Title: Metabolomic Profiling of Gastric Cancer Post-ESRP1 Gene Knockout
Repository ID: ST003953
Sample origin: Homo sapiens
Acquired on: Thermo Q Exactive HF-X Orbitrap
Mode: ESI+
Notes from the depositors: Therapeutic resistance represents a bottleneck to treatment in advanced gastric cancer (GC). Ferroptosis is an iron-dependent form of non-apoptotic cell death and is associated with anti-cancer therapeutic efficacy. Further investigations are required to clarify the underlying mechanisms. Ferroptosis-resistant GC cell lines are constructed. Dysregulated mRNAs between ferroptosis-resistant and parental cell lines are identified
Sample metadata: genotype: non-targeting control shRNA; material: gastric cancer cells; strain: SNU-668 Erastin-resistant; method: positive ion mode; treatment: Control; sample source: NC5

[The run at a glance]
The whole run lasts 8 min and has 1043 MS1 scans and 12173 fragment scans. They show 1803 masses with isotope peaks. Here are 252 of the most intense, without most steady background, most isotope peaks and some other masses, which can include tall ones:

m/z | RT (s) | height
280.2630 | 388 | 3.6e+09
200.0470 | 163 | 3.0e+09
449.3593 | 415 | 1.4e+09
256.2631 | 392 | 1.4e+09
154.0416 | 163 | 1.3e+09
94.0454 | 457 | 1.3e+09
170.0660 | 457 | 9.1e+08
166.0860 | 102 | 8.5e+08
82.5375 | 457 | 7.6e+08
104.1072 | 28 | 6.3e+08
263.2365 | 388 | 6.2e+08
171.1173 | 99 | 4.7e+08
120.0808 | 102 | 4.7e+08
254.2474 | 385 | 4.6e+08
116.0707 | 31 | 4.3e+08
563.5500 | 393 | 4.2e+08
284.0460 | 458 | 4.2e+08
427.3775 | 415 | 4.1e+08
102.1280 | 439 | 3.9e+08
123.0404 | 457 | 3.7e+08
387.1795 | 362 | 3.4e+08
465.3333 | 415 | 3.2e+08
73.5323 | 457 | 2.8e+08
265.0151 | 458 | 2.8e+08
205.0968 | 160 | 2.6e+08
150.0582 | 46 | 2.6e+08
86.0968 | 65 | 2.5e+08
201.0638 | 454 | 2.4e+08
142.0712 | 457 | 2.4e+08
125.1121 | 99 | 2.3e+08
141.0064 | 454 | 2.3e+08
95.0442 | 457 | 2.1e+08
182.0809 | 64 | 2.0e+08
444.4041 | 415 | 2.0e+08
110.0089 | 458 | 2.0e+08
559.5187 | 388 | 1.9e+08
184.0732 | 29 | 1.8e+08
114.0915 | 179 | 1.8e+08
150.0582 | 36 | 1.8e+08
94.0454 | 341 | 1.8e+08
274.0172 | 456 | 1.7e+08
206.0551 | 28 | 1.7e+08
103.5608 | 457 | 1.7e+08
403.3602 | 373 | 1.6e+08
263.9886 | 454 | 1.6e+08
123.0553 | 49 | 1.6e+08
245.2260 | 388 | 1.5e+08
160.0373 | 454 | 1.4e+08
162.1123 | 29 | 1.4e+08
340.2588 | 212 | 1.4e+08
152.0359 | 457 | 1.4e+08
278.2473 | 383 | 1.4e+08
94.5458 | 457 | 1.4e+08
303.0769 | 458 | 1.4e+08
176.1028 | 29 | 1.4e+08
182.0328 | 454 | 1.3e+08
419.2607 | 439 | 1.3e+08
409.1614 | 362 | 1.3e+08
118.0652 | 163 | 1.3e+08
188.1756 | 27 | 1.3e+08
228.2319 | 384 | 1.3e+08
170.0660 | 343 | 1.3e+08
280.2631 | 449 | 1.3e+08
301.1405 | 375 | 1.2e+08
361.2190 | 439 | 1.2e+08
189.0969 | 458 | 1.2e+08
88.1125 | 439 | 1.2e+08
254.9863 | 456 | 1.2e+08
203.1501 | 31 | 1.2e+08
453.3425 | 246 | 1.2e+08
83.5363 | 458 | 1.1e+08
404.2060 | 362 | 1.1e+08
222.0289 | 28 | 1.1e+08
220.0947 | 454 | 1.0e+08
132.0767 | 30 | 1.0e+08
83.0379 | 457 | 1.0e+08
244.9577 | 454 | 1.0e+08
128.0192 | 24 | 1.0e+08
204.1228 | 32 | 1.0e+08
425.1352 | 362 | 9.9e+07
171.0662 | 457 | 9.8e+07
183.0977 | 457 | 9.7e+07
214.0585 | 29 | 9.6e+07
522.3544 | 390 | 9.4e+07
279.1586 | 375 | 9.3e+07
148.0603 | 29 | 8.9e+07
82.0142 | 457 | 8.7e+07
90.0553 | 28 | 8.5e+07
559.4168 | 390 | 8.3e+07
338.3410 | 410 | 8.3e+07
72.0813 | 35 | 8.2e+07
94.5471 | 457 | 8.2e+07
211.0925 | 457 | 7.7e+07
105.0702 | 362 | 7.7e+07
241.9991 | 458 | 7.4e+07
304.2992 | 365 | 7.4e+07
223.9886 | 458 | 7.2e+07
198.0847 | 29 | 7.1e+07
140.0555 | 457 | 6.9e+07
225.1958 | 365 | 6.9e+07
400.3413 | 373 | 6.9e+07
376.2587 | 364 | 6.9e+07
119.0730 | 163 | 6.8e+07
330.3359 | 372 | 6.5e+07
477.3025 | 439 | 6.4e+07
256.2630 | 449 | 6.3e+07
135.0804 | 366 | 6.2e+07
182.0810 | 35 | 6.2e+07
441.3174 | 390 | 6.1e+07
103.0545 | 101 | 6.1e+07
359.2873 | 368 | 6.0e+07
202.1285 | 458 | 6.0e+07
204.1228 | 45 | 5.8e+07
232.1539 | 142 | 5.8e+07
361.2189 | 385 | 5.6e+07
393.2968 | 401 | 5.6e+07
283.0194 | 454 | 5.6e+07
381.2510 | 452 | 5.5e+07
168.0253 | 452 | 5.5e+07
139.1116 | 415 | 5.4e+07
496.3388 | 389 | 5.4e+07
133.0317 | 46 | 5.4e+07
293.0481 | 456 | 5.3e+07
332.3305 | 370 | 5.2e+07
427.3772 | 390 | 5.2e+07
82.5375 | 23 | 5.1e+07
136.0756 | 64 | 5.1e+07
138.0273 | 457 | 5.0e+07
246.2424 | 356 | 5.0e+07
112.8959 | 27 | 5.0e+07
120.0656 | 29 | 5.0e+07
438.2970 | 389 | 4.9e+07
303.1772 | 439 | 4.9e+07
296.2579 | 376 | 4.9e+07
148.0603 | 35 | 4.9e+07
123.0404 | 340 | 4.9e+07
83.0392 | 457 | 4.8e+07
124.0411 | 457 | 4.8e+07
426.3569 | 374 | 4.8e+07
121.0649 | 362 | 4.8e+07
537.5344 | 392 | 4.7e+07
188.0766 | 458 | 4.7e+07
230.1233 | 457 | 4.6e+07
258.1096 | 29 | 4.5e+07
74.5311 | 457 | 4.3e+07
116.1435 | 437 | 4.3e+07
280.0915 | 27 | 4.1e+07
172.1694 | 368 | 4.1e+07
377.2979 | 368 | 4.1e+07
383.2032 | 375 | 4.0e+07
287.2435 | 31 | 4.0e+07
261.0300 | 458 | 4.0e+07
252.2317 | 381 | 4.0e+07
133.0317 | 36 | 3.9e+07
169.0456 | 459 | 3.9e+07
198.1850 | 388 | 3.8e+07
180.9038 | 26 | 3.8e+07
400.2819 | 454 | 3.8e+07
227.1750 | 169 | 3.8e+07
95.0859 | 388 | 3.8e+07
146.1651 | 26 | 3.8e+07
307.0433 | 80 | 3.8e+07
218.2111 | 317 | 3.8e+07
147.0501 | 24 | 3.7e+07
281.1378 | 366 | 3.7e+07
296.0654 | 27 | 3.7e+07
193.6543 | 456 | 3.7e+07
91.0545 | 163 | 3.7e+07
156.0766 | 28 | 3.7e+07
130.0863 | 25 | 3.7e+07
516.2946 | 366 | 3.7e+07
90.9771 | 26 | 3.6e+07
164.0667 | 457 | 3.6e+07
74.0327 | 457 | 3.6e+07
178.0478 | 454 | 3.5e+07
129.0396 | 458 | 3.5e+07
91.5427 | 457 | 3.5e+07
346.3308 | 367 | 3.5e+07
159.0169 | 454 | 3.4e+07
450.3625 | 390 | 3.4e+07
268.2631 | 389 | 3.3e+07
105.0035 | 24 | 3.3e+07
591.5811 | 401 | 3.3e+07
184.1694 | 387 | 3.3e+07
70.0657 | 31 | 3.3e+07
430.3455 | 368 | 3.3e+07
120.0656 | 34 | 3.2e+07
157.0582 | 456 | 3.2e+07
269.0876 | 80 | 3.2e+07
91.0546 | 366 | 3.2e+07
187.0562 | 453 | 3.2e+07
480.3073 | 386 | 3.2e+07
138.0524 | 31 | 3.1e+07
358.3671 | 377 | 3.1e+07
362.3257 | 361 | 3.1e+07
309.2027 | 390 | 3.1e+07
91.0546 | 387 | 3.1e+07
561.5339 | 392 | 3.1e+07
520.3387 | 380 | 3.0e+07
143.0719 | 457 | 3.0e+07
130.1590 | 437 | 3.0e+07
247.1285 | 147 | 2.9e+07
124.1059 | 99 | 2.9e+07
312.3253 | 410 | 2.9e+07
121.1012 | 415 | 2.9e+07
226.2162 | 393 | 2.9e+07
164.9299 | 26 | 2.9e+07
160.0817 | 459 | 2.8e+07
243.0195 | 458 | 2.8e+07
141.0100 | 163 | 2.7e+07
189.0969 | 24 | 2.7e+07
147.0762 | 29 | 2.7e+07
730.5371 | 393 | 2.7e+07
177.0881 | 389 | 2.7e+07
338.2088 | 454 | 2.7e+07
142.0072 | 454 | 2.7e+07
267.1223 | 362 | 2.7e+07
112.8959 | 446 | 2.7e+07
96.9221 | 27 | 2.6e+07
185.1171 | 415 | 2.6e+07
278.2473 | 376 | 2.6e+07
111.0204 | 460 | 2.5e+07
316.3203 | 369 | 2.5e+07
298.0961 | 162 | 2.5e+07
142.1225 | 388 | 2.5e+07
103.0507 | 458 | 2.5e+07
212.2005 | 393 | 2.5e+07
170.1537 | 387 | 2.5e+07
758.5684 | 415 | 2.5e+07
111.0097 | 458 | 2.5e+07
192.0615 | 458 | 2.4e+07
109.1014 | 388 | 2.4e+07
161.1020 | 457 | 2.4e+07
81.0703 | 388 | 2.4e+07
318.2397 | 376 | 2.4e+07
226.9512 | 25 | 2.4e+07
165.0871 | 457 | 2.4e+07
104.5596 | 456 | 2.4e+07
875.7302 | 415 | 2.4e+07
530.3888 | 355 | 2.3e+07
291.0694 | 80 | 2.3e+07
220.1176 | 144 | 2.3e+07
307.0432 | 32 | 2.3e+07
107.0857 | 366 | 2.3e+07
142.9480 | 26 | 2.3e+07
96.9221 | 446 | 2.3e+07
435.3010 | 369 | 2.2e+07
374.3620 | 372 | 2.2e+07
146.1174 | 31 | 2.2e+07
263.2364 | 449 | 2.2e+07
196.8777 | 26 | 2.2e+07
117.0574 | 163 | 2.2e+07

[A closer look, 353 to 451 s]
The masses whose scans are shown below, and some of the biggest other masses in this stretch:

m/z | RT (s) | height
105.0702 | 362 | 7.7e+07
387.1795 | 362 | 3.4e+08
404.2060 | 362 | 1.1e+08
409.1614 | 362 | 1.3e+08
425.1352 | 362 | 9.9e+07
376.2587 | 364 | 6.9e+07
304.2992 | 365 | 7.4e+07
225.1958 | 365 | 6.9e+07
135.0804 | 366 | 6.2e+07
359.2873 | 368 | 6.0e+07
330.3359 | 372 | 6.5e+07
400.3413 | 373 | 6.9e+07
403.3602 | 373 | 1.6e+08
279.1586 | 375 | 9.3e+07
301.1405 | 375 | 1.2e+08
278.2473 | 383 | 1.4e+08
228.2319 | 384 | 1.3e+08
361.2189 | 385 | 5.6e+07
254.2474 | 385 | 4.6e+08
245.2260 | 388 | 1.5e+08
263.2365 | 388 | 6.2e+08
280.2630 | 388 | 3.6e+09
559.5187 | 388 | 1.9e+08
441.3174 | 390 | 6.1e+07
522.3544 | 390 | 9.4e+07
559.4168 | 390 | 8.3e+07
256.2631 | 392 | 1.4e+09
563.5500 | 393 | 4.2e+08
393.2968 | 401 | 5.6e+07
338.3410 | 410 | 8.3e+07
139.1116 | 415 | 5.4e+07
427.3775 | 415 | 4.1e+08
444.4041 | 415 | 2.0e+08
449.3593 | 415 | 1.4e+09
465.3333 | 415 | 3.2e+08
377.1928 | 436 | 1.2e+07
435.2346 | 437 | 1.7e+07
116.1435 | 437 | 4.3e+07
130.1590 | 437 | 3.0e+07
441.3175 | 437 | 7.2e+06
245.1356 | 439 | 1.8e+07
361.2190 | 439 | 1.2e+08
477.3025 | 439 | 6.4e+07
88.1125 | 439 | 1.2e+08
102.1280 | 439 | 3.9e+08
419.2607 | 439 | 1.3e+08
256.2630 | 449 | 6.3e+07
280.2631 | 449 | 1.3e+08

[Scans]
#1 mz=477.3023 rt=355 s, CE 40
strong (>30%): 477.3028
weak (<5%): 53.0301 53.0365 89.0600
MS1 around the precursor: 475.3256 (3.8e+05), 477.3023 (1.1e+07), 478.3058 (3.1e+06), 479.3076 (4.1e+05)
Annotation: Ion C22H46NaO9+, likely [M+Na]+ of C22H46O9; structure open. Class: Organooxygen compounds. Another ion of the same compound would help confirm this.
Annotated peaks:
- m/z 89.0600 C4H9O2+
- m/z 477.3028 C22H46NaO9+ precursor

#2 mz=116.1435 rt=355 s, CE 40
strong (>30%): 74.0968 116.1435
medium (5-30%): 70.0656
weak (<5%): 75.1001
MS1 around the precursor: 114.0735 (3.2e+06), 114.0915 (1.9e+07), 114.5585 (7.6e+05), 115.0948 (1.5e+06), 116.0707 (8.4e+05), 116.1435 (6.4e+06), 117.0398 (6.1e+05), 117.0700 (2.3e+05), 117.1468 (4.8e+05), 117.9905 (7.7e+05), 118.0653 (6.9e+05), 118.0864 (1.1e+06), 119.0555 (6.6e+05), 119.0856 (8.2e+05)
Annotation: Ion C7H18N+, likely [M+H]+ of C7H17N; structure open. Class: Organonitrogen compounds.
Annotated peaks:
- m/z 74.0968 C4H12N+ loss of C3H6
- m/z 116.1435 C7H18N+ precursor

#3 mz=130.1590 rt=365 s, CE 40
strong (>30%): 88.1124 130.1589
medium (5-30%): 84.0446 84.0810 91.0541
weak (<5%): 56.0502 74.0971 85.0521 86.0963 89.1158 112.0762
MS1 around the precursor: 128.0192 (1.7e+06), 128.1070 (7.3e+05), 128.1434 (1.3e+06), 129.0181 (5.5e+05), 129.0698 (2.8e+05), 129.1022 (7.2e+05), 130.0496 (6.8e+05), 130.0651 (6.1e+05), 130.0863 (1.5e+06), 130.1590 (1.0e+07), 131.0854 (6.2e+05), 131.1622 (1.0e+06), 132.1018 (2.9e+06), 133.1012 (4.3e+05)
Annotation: The ion is C8H20N+. Class: Organonitrogen compounds.
Annotated peaks:
- m/z 88.1124 C5H14N+ loss of C3H6
- m/z 130.1589 C8H20N+ precursor

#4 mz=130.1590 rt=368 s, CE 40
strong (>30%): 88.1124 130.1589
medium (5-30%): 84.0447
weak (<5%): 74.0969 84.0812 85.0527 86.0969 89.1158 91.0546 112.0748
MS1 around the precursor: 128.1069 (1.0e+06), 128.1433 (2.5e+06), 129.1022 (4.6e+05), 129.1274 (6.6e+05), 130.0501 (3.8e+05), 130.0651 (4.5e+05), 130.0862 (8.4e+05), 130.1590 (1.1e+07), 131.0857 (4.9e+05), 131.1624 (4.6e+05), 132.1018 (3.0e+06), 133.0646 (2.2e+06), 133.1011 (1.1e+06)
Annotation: The ion is C8H20N+. Class: Organonitrogen compounds.
Annotated peaks:
- m/z 86.0969 C5H12N+ loss of C3H8
- m/z 88.1124 C5H14N+ loss of C3H6
- m/z 130.1589 C8H20N+ precursor

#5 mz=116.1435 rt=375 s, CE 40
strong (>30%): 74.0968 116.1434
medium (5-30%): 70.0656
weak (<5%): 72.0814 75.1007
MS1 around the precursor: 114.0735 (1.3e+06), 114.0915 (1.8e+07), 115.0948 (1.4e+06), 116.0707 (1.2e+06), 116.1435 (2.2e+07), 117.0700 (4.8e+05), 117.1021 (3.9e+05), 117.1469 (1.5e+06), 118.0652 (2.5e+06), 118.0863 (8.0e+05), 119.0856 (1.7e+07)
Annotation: Ion C7H18N+, likely [M+H]+ of C7H17N; structure open. Class: Organonitrogen compounds.
Annotated peaks:
- m/z 74.0968 C4H12N+ loss of C3H6
- m/z 116.1434 C7H18N+ precursor
Structure candidates for C7H17N [M+H]+, most likely first:
- Butylisopropylamine, CCCCNC(C)C, p=0.17
- methanidyl(dipropyl)azanium, [CH2-][NH+](CCC)CCC, p=0.03
- not listed, p=0.80

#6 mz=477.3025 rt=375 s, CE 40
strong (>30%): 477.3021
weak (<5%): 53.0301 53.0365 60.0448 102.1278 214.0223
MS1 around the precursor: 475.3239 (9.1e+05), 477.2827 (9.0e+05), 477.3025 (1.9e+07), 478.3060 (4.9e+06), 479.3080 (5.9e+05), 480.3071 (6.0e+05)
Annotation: The ion is C22H46NaO9+. Another ion of the same compound would help confirm this.

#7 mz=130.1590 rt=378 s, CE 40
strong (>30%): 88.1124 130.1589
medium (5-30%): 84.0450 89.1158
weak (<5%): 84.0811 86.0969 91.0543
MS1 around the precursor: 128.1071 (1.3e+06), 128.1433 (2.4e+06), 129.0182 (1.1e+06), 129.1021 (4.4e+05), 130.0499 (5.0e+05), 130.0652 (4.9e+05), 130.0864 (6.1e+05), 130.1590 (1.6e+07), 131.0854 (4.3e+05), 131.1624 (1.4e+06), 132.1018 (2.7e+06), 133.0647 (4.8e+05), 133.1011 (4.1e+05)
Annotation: The ion is C8H20N+. Class: Organonitrogen compounds.
Annotated peaks:
- m/z 88.1124 C5H14N+ loss of C3H6
- m/z 130.1589 C8H20N+ precursor

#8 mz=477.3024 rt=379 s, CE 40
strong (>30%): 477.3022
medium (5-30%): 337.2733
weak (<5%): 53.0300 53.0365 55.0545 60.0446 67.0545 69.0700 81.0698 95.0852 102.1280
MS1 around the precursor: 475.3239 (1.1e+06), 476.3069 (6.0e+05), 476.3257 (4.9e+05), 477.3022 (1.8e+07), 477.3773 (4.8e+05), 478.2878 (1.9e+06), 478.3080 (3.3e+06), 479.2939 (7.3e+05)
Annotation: Ion C22H46NaO9+, likely [M+Na]+ of C22H46O9; structure open. Class: Organooxygen compounds. Another ion of the same compound would help confirm this.
Annotated peaks:
- m/z 55.0545 C4H7+
- m/z 67.0545 C5H7+
- m/z 69.0700 C5H9+
- m/z 81.0698 C6H9+
- m/z 95.0852 C7H11+
- m/z 337.2733 C21H37O3+
- m/z 477.3022 C22H46NaO9+ precursor

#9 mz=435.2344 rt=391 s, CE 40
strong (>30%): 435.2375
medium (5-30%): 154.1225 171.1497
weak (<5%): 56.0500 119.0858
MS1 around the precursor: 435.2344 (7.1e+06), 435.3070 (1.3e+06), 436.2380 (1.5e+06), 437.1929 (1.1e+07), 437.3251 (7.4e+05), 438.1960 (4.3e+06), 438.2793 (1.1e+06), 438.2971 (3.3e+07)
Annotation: The ion is C19H40KO8+. Another ion of the same compound would help confirm this.

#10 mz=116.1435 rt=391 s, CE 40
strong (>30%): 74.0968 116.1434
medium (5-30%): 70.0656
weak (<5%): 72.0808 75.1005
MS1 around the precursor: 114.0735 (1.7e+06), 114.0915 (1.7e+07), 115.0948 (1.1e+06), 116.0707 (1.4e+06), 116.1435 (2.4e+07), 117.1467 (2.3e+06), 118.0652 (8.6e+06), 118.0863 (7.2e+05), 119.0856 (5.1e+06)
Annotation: Ion C7H18N+, likely [M+H]+ of C7H17N; structure open. Class: Organonitrogen compounds.
Annotated peaks:
- m/z 74.0968 C4H12N+ loss of C3H6
- m/z 116.1434 C7H18N+ precursor
Structure candidates for C7H17N [M+H]+, most likely first:
- Butylisopropylamine, CCCCNC(C)C, p=0.17
- methanidyl(dipropyl)azanium, [CH2-][NH+](CCC)CCC, p=0.03
- not listed, p=0.80

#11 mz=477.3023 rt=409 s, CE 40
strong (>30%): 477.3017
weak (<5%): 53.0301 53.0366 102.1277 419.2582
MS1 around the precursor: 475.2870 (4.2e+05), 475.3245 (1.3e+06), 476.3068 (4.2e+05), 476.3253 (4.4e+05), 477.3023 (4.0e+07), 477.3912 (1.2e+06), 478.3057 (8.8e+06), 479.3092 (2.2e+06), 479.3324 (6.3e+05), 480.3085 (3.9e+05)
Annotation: The ion is C22H46NaO9+. Another ion of the same compound would help confirm this.

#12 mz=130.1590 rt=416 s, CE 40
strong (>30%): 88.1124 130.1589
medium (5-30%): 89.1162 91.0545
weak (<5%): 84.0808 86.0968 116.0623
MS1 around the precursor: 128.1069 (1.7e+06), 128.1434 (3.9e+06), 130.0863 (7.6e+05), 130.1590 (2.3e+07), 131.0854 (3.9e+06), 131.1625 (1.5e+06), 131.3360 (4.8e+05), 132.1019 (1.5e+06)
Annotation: The ion is C8H20N+. Class: Organonitrogen compounds.
Annotated peaks:
- m/z 88.1124 C5H14N+ loss of C3H6
- m/z 130.1589 C8H20N+ precursor

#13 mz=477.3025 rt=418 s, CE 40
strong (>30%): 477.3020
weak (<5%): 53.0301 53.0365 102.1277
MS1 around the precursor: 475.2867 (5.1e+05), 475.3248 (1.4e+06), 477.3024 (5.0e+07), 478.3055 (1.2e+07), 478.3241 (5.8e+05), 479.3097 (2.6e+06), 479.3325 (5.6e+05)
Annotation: The ion is C22H46NaO9+. Another ion of the same compound would help confirm this.

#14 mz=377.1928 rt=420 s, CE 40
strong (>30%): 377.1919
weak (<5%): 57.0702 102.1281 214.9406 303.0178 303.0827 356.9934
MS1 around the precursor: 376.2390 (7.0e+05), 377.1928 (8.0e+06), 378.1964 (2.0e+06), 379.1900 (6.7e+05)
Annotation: The ion is C16H34KO7+. Another ion of the same compound would help confirm this.

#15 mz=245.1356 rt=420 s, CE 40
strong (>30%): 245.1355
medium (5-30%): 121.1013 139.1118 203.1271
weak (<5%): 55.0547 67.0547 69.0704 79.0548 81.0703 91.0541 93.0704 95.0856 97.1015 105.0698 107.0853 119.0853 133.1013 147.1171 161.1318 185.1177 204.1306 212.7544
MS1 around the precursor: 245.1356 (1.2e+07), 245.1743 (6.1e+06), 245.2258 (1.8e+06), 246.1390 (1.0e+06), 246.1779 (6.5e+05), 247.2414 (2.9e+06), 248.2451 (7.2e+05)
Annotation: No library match. No confident formula. Small ions: 147.1171 C11H15+, 133.1013 C10H13+, 121.1013 C9H13+, 119.0853 C9H11+, 107.0853 C8H11+, 105.0698 C8H9+, 95.0856 C7H11+, 93.0704 C7H9+, 91.0541 C7H7+, 81.0703 C6H9+, 79.0548 C6H7+, 69.0704 C5H9+, 67.0547 C5H7+, 55.0547 C4H7+.

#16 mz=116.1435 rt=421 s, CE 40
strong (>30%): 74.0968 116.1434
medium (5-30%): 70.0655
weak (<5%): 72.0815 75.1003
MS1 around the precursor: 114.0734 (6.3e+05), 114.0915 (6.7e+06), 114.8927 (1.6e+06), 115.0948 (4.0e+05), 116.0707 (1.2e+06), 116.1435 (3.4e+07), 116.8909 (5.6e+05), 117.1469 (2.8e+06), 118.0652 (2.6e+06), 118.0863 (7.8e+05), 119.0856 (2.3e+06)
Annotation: Ion C7H18N+, likely [M+H]+ of C7H17N; structure open. Class: Organonitrogen compounds.
Annotated peaks:
- m/z 74.0968 C4H12N+ loss of C3H6
- m/z 116.1434 C7H18N+ precursor
Structure candidates for C7H17N [M+H]+, most likely first:
- Butylisopropylamine, CCCCNC(C)C, p=0.17
- methanidyl(dipropyl)azanium, [CH2-][NH+](CCC)CCC, p=0.03
- not listed, p=0.80

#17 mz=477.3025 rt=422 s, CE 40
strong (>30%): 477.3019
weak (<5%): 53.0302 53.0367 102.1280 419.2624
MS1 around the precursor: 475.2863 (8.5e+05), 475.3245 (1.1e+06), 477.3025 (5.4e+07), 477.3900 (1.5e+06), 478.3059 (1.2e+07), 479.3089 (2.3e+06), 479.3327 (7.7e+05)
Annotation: The ion is C22H46NaO9+. Another ion of the same compound would help confirm this.

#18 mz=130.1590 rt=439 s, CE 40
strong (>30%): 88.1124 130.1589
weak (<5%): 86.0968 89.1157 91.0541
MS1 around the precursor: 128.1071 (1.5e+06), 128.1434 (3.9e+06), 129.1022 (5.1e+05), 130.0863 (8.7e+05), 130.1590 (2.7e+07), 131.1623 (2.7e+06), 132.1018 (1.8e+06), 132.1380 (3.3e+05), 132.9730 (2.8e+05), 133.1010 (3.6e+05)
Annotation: The ion is C8H20N+. Class: Organonitrogen compounds.
Annotated peaks:
- m/z 88.1124 C5H14N+ loss of C3H6
- m/z 130.1589 C8H20N+ precursor

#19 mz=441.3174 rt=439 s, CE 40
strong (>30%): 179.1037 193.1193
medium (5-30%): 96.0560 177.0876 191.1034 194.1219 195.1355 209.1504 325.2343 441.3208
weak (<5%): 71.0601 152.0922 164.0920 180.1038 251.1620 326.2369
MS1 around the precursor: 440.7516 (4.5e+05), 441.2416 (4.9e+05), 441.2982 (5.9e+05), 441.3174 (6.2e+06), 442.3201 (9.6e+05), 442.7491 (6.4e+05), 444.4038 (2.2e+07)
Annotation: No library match. Candidate ion formulas, none certain: C21H41N6O4+ 0.38. Small ions: 96.0560 C4H6N3+.

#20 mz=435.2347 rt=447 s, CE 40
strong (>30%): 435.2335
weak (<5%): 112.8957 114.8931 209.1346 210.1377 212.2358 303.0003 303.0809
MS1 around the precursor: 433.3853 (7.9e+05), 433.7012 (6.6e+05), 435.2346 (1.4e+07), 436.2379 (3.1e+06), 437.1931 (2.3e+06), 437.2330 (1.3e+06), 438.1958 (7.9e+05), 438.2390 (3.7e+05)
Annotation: Best ion formula, uncertain: C19H40KO8+. Another ion of the same compound would help confirm this.

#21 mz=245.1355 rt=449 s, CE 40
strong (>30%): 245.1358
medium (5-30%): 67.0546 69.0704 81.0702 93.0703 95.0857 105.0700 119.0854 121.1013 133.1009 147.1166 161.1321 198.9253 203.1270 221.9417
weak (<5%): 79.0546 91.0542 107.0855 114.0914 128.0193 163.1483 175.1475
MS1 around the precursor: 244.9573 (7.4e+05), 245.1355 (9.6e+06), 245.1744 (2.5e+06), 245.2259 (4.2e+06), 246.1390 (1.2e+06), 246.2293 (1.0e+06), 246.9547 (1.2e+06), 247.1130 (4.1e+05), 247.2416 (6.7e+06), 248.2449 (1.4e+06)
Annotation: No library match. No confident formula. Small ions: 161.1321 C12H17+, 147.1166 C11H15+, 133.1009 C10H13+, 121.1013 C9H13+, 119.0854 C9H11+, 114.0914 C6H12NO+, 107.0855 C8H11+, 105.0700 C8H9+, 95.0857 C7H11+, 93.0703 C7H9+, 91.0542 C7H7+, 81.0702 C6H9+, 79.0546 C6H7+, 69.0704 C5H9+, 67.0546 C5H7+.

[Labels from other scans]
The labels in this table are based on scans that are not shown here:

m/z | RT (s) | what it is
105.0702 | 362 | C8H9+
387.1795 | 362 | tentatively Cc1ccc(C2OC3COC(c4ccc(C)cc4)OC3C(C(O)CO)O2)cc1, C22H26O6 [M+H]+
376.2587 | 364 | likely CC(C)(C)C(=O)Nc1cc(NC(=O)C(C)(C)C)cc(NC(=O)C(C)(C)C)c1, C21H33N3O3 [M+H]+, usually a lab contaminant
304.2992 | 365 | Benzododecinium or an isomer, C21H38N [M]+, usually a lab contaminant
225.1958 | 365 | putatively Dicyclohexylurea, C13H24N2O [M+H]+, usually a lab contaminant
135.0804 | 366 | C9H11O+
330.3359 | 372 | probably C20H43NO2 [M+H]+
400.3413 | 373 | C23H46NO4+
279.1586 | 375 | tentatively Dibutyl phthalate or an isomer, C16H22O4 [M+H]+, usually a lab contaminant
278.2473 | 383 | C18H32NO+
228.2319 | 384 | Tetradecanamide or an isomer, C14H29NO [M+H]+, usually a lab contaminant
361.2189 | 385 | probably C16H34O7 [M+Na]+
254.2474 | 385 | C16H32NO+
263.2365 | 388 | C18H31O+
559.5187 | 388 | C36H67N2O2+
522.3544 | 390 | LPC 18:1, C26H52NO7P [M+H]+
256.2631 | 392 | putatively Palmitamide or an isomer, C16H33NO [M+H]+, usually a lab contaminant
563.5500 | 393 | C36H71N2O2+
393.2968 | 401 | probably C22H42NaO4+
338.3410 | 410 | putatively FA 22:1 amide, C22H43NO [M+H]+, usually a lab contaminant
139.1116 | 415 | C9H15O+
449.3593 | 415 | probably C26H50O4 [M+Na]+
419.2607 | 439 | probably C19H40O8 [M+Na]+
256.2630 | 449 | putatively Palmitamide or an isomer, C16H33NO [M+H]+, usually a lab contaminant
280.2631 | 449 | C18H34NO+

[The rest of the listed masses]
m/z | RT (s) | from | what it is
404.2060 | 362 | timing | probably [M+NH4]+ of the molecule that gives 387.1795 (C22H26O6)
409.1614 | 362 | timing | probably [M+Na]+ of the molecule that gives 387.1795 (C22H26O6)
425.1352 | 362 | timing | probably [M+K]+ of the molecule that gives 387.1795 (C22H26O6)
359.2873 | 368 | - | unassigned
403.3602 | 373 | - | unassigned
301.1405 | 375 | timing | probably [M+Na]+ of the molecule that gives 279.1586 (tentatively Dibutyl phthalate or an isomer), usually a lab contaminant
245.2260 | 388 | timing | probably [M+H-H2O]+ of the molecule that gives 263.2365 (C18H30O)
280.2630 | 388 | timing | probably [M+NH4]+ of the molecule that gives 263.2365 (C18H30O)
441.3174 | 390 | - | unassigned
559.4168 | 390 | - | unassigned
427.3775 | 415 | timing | probably [M+H]+ of the molecule that gives 449.3593 (C26H50O4)
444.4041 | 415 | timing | probably [M+NH4]+ of the molecule that gives 449.3593 (C26H50O4)
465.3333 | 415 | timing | probably [M+K]+ of the molecule that gives 449.3593 (C26H50O4)
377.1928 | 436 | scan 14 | probably C16H34KO7+
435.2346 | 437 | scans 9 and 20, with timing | probably [M+K]+ of the molecule that gives 419.2607 (C19H40O8)
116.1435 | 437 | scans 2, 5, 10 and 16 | probably C7H17N [M+H]+
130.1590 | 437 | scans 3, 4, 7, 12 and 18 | C8H20N+
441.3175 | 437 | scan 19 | unassigned
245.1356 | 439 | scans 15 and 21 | unassigned
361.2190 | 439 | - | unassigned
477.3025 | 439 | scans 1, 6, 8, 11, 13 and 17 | probably C22H46O9 [M+Na]+
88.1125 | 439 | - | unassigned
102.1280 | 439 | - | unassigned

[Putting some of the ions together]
- At 362 s, 4 masses probably come from one molecule, tentatively Cc1ccc(C2OC3COC(c4ccc(C)cc4)OC3C(C(O)CO)O2)cc1 (C22H26O6): 387.1795 [M+H]+, 409.1614 [M+Na]+, 404.2060 [M+NH4]+ and 425.1352 [M+K]+.
- At 375 s, 2 masses probably come from one molecule, tentatively Dibutyl phthalate or an isomer (C16H22O4), usually a lab contaminant: 279.1586 [M+H]+ and 301.1405 [M+Na]+.
- At 388 s, 3 masses probably come from one molecule, C18H30O: 263.2365 [M+H]+, 280.2630 [M+NH4]+ and 245.2260 [M+H-H2O]+.
- At 415 s, 4 masses probably come from one molecule, C26H50O4: 449.3593 [M+Na]+, 427.3775 [M+H]+, 444.4041 [M+NH4]+ and 465.3333 [M+K]+.
- At 439 s, 2 masses probably come from one molecule, C19H40O8: 419.2607 [M+Na]+ and 435.2346 [M+K]+.